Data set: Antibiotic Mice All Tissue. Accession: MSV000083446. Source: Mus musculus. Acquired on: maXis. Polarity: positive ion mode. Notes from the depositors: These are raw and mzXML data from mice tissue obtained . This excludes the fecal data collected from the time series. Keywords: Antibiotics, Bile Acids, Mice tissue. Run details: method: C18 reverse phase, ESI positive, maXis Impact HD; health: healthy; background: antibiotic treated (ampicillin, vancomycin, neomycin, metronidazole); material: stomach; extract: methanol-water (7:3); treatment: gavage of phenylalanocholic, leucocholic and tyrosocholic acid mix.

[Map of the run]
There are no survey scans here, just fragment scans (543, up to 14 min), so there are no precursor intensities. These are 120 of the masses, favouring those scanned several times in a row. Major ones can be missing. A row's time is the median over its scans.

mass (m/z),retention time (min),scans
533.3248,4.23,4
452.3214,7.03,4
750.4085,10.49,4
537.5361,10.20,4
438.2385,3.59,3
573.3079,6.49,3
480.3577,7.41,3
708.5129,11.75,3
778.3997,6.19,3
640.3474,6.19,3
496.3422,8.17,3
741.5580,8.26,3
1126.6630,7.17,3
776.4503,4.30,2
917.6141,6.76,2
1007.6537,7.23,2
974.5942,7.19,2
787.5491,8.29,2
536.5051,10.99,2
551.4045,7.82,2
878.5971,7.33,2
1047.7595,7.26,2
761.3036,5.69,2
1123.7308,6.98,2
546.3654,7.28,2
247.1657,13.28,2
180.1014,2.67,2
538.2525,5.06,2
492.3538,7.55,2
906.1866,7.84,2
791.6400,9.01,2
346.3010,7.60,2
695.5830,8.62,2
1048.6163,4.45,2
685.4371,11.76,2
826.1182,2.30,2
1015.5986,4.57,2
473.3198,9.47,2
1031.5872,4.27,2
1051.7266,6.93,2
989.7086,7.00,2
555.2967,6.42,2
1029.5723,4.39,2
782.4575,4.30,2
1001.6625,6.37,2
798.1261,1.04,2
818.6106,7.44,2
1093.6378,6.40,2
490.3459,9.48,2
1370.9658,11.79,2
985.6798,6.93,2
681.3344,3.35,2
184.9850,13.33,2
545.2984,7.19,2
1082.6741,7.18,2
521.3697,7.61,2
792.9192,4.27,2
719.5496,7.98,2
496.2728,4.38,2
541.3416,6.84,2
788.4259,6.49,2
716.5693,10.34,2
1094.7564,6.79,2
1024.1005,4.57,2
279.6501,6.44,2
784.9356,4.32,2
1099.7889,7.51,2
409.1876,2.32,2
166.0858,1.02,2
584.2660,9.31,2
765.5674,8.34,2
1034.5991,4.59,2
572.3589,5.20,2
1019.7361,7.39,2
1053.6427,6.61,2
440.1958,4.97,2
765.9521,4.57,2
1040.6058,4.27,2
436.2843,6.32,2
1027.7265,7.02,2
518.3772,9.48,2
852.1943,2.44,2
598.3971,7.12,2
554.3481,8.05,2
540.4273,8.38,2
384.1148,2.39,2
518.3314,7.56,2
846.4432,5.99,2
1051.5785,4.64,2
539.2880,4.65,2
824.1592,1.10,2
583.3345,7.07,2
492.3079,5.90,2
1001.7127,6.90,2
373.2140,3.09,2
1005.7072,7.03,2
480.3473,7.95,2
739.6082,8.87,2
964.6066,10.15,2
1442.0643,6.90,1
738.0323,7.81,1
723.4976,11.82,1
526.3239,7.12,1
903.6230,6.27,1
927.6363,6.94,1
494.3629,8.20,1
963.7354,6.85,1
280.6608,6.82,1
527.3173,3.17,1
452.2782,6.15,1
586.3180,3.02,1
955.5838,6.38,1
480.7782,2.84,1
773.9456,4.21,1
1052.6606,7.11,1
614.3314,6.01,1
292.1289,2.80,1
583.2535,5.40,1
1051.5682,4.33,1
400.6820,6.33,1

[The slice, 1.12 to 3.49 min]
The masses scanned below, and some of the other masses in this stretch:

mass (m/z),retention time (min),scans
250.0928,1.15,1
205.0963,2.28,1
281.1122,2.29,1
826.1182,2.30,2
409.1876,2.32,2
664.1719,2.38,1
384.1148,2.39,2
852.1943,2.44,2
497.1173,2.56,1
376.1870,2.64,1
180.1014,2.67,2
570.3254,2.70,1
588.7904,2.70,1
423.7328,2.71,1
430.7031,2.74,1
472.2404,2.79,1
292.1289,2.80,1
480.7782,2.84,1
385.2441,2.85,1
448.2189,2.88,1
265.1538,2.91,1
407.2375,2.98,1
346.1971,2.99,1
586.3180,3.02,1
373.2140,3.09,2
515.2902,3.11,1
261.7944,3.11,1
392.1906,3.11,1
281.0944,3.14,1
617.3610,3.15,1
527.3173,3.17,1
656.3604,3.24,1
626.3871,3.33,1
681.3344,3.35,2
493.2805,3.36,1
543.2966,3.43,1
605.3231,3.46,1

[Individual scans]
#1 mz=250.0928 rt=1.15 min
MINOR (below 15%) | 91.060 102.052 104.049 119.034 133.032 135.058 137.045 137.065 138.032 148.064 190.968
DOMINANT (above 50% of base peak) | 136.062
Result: Likely formula C10H11N5O3 ([M+H]+, ion C10H12N5O3+).
Candidates for C10H11N5O3 [M+H]+, with the chance of each:
- Nc1ncnc2c1ncn2C1OC(CO)C=C1O, p=0.10
- Nc1ncnc2c1ncn2C1C=C(O)C(CO)O1 (in silico), p=0.06
- Nc1ncnc2c1ncn2C1OC(CO)C2OC21, p=0.03
- something else, p=0.81
Annotated peaks:
- 119.034: C5H3N4+
- 136.062: C5H6N5+
- 137.045: C5H5N4O+

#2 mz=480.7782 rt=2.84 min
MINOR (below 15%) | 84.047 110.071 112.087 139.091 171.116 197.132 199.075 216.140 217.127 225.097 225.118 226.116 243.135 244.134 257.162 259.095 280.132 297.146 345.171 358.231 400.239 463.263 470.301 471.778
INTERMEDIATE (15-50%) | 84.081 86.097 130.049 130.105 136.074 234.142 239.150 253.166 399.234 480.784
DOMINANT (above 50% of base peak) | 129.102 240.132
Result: By mass alone: 86.097 C5H12N+, 84.081 C5H10N+. Often a marker: 86.097 (leucine or isoleucine immonium), 84.081 (lysine or pipecolate immonium); isomers are possible.

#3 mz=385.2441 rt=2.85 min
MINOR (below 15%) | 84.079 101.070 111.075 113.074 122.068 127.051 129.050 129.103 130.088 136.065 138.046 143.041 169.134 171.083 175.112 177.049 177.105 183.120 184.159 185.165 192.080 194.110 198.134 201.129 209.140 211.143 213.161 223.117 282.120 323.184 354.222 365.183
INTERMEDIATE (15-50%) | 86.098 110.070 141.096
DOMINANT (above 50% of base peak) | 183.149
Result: By mass alone: 101.070 C4H9N2O+, 86.098 C5H12N+, 84.079 C5H10N+. Often a marker: 86.098 (leucine or isoleucine immonium); isomers are possible.

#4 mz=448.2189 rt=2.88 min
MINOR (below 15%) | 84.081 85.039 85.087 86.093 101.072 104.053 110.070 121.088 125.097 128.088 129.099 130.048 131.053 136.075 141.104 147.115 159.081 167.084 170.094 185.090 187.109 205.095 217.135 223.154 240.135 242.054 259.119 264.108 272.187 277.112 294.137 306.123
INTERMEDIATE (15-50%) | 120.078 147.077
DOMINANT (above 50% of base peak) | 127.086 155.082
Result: Ion formula probably C21H30N5O6+. The call may need more than this one scan.
Annotated peaks:
- 84.081: C5H10N+
- 85.039: C3H5N2O+
- 101.072: C4H9N2O+
- 110.070: C5H8N3+
- 125.097: C8H13O+
- 127.086: C6H11N2O+
- 136.075: C8H10NO+
- 141.104: C7H13N2O+
- 147.077: C5H11N2O3+
- 147.115: C11H15+
- 155.082: C7H11N2O2+
- 159.081: C11H11O+
- 167.084: C13H11+
- 170.094: C12H12N+
- 187.109: C8H15N2O3+
- 217.135: C13H17N2O+
- 264.108: C11H14N5O3+
- 272.187: C15H22N5+
- 277.112: C9H17N4O6+

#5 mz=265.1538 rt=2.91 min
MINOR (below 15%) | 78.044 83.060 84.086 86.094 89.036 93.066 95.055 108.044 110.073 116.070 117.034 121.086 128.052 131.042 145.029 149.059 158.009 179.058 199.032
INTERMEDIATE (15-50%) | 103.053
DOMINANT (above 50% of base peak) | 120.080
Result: Tentatively Phenylalanylvaline, CC(C)C(NC(=O)C(N)Cc1ccccc1)C(=O)O or a related isomer (C14H20N2O3, [M+H]+). Likely class: Carboxylic acids and derivatives.
Annotated peaks:
- 83.060: C4H7N2+
- 89.036: C2H5N2O2+
- 103.053: C8H7+
- 117.034: C8H5O+
- 120.080: C8H10N+
- 145.029: C9H5O2+

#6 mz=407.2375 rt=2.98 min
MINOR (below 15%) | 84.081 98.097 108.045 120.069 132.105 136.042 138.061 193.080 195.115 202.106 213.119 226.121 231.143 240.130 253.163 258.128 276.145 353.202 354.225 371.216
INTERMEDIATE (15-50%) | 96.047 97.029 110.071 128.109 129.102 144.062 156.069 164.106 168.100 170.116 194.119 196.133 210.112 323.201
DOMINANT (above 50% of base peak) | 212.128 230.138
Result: Losses from the precursor: 3 H2O to 353.202. By mass alone: 128.109 C7H14NO+, 98.097 C6H12N+, 84.081 C5H10N+.

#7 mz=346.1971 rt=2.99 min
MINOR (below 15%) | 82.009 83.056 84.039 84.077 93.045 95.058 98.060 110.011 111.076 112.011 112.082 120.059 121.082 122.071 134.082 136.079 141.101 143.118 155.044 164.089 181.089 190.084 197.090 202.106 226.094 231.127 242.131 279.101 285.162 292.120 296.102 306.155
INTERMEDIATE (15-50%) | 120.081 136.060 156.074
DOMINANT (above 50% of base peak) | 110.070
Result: Likely formula C15H27N3O6 ([M+H]+, ion C15H28N3O6+). This scan alone may not settle the call.
Annotated peaks:
- 93.045: C5H5N2+
- 98.060: C5H8NO+
- 110.070: C5H8N3+
- 120.081: C8H10N+
- 122.071: C6H8N3+
- 134.082: C5H12NO3+
- 136.060: C4H10NO4+
- 141.101: C7H13N2O+
- 143.118: C7H15N2O+
- 155.044: C6H7N2O3+
- 190.084: C11H12NO2+
- 202.106: C9H16NO4+
- 242.131: C14H16N3O+

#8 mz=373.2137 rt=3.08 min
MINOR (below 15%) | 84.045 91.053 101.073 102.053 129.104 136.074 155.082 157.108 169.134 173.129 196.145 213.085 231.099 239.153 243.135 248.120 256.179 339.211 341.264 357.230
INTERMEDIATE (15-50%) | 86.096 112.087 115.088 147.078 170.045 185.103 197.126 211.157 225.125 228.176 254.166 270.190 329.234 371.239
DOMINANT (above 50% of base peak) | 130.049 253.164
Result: Losses from the precursor: C6H10O5 to 211.157. By mass alone: 115.088 C5H11N2O+, 101.073 C4H9N2O+, 86.096 C5H12N+, 84.045 C4H6NO+. Often a marker: 86.096 (leucine or isoleucine immonium); isomers are possible.

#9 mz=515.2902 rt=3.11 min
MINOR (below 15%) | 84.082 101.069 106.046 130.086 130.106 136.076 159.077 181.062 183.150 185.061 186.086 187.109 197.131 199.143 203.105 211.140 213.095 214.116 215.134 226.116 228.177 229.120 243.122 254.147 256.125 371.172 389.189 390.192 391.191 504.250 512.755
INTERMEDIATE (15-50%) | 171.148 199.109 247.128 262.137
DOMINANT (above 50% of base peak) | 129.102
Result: By mass alone: 101.069 C4H9N2O+, 84.082 C5H10N+.

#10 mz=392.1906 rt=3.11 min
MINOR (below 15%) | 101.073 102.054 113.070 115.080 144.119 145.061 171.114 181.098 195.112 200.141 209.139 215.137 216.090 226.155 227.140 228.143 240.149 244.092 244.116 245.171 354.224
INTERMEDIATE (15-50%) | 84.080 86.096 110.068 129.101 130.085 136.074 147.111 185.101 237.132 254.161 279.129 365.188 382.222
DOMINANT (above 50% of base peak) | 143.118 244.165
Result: By mass alone: 102.054 C4H8NO2+, 101.073 C4H9N2O+, 86.096 C5H12N+, 84.080 C5H10N+. Often a marker: 86.096 (leucine or isoleucine immonium), 84.080 (lysine or pipecolate immonium); isomers are possible.

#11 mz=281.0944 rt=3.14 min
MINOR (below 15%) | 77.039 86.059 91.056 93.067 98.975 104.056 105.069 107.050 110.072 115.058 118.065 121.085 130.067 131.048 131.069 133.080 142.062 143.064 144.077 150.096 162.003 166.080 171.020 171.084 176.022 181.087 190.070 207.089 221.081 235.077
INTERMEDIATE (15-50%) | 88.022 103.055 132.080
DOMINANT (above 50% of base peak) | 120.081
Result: Tentatively 3-phenyl-2-(1,3-thiazolidine-4-carbonylamino)propanoic acid, O=C(O)C(Cc1ccccc1)NC(=O)C1CSCN1 or a related isomer (C13H16N2O3S, [M+H]+). Likely class: Carboxylic acids and derivatives.
Annotated peaks:
- 77.039: C6H5+
- 88.022: C3H6NS+
- 103.055: C8H7+
- 120.081: C8H10N+
- 130.067: C6H12NS+
- 131.048: C9H7O+
- 131.069: C6H11O3+
- 132.080: C9H10N+
- 190.070: C11H12NS+ loss of C2H5NO3

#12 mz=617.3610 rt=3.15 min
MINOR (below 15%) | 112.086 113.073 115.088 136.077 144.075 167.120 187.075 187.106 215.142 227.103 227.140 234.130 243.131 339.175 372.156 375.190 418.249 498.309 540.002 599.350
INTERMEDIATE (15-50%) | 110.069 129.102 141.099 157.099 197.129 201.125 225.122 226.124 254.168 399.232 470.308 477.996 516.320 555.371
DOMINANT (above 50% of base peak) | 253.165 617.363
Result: Losses from the precursor: H2O to 599.350. By mass alone: 167.120 C9H15N2O+, 115.088 C5H11N2O+.

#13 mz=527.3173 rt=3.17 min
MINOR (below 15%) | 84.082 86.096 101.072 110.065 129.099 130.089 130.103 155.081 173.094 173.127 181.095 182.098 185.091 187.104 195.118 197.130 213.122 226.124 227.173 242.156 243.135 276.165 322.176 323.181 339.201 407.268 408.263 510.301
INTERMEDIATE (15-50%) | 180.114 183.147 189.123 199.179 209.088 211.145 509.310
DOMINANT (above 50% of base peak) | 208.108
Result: By mass alone: 101.072 C4H9N2O+, 86.096 C5H12N+, 84.082 C5H10N+. Tentative formulas, best first: C22H44N6NaO7+, score 0.08.

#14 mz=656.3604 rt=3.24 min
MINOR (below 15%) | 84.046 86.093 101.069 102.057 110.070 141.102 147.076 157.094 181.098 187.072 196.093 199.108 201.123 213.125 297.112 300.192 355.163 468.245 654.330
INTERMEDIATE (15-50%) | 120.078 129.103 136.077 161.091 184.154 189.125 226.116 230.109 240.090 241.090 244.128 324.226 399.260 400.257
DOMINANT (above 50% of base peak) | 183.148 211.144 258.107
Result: By mass alone: 102.057 C4H8NO2+, 101.069 C4H9N2O+, 84.046 C4H6NO+.

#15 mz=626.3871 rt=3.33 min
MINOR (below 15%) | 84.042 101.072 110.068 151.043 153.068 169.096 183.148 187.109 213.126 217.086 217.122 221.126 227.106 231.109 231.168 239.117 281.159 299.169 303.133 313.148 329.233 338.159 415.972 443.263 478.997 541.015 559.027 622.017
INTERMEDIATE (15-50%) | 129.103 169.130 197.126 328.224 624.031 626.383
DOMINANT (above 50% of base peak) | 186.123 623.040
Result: Likely formula C29H51N7O8 ([M+H]+, ion C29H52N7O8+).
Annotated peaks:
- 101.072: C4H9N2O+
- 129.103: C6H13N2O+
- 153.068: C12H9+
- 183.148: C10H19N2O+
- 186.123: C8H16N3O2+
- 187.109: C8H15N2O3+
- 197.126: C5H17N4O4+
- 213.126: C15H17O+
- 217.122: C14H17O2+
- 231.109: C8H15N4O4+
- 231.168: C11H23N2O3+
- 239.117: C15H15N2O+
- 626.383: C29H52N7O8+ (precursor)

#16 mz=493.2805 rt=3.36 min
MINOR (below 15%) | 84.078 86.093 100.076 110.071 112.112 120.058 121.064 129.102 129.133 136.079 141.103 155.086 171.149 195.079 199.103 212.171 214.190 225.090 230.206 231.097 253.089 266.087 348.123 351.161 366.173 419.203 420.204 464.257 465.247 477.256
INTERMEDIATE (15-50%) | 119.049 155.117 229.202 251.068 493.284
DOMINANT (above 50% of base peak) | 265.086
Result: Likely formula C28H36N4O4 ([M+H]+, ion C28H37N4O4+).
Candidates for C28H36N4O4 [M+H]+, with the chance of each:
- O=C1C2c3cc(ccc3OC2c2ccc(O)cc2)C2CC(O)=NCCCN1CCCCNCCCN2, p=0.27
- O=C1CC2NCCCNCCCCN(CCCN1)C(=O)C=Cc1ccc(O)c(c1)Oc1ccc2cc1, p=0.15
- O=C1CC2NCCCNCCCCN(CCCN1)C(=O)C1c3c(cccc32)OC1c1ccc(O)cc1, p=0.14
- something else, p=0.44
Annotated peaks:
- 100.076: C5H10NO+
- 110.071: C5H8N3+
- 112.112: C7H14N+
- 119.049: C8H7O+
- 129.102: C6H13N2O+
- 141.103: C7H13N2O+
- 155.117: C8H15N2O+
- 171.149: C9H19N2O+
- 214.190: C11H24N3O+
- 229.202: C11H25N4O+
- 251.068: C16H11O3+
- 265.086: C17H13O3+
- 348.123: C21H18NO4+
- 419.203: C24H27N4O3+ loss of C4H10O
- 464.257: C27H34N3O4+ loss of CH3N
- 465.247: C26H33N4O4+ loss of C2H4
- 493.284: C28H37N4O4+ (precursor)

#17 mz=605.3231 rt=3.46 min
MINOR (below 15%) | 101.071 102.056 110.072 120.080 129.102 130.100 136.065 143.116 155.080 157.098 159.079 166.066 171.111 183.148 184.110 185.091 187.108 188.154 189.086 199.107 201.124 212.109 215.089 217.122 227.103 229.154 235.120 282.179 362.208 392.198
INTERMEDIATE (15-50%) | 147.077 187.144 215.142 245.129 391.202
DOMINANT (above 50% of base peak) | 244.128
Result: Ion formula probably C29H45N6O8+. This scan alone may not settle the call.
Annotated peaks:
- 101.071: C4H9N2O+
- 102.056: C4H8NO2+
- 120.080: C8H10N+
- 129.102: C6H13N2O+
- 147.077: C5H11N2O3+
- 157.098: C7H13N2O2+
- 185.091: C8H13N2O3+
- 187.108: C8H15N2O3+
- 187.144: C9H19N2O2+
- 199.107: C9H15N2O3+
- 201.124: C9H17N2O3+
- 215.142: C15H19O+
- 217.122: C14H17O2+
- 244.128: C10H18N3O4+
- 391.202: C19H27N4O5+

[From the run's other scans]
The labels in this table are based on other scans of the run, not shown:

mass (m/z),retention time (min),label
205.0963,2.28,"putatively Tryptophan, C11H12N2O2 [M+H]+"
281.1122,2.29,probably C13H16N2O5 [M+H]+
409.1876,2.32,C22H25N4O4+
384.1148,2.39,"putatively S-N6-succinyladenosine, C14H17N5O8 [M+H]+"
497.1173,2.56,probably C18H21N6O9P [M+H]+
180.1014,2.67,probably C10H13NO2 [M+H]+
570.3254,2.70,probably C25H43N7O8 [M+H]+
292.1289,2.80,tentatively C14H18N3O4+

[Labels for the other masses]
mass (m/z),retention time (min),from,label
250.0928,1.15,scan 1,probably C10H11N5O3 [M+H]+
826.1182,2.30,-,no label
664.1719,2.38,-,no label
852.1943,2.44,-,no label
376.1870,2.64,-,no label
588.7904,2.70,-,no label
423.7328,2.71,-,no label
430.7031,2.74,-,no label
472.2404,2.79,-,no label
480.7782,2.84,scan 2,no label
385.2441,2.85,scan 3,no label
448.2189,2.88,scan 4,tentatively C21H30N5O6+
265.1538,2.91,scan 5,"tentatively Phenylalanylvaline or an isomer, C14H20N2O3 [M+H]+"
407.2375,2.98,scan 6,no label
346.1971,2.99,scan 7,probably C15H27N3O6 [M+H]+
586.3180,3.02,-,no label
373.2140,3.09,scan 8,no label
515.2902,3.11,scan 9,no label
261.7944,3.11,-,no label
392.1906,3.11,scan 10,no label
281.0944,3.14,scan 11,"tentatively 3-phenyl-2-(1,3-thiazolidine-4-carbonylamino)propanoic acid or an isomer, C13H16N2O3S [M+H]+"
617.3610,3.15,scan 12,no label
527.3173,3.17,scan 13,no label
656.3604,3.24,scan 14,no label
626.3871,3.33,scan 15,probably C29H51N7O8 [M+H]+
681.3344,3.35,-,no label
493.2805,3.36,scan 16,probably C28H36N4O4 [M+H]+
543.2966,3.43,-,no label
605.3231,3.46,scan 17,tentatively C29H45N6O8+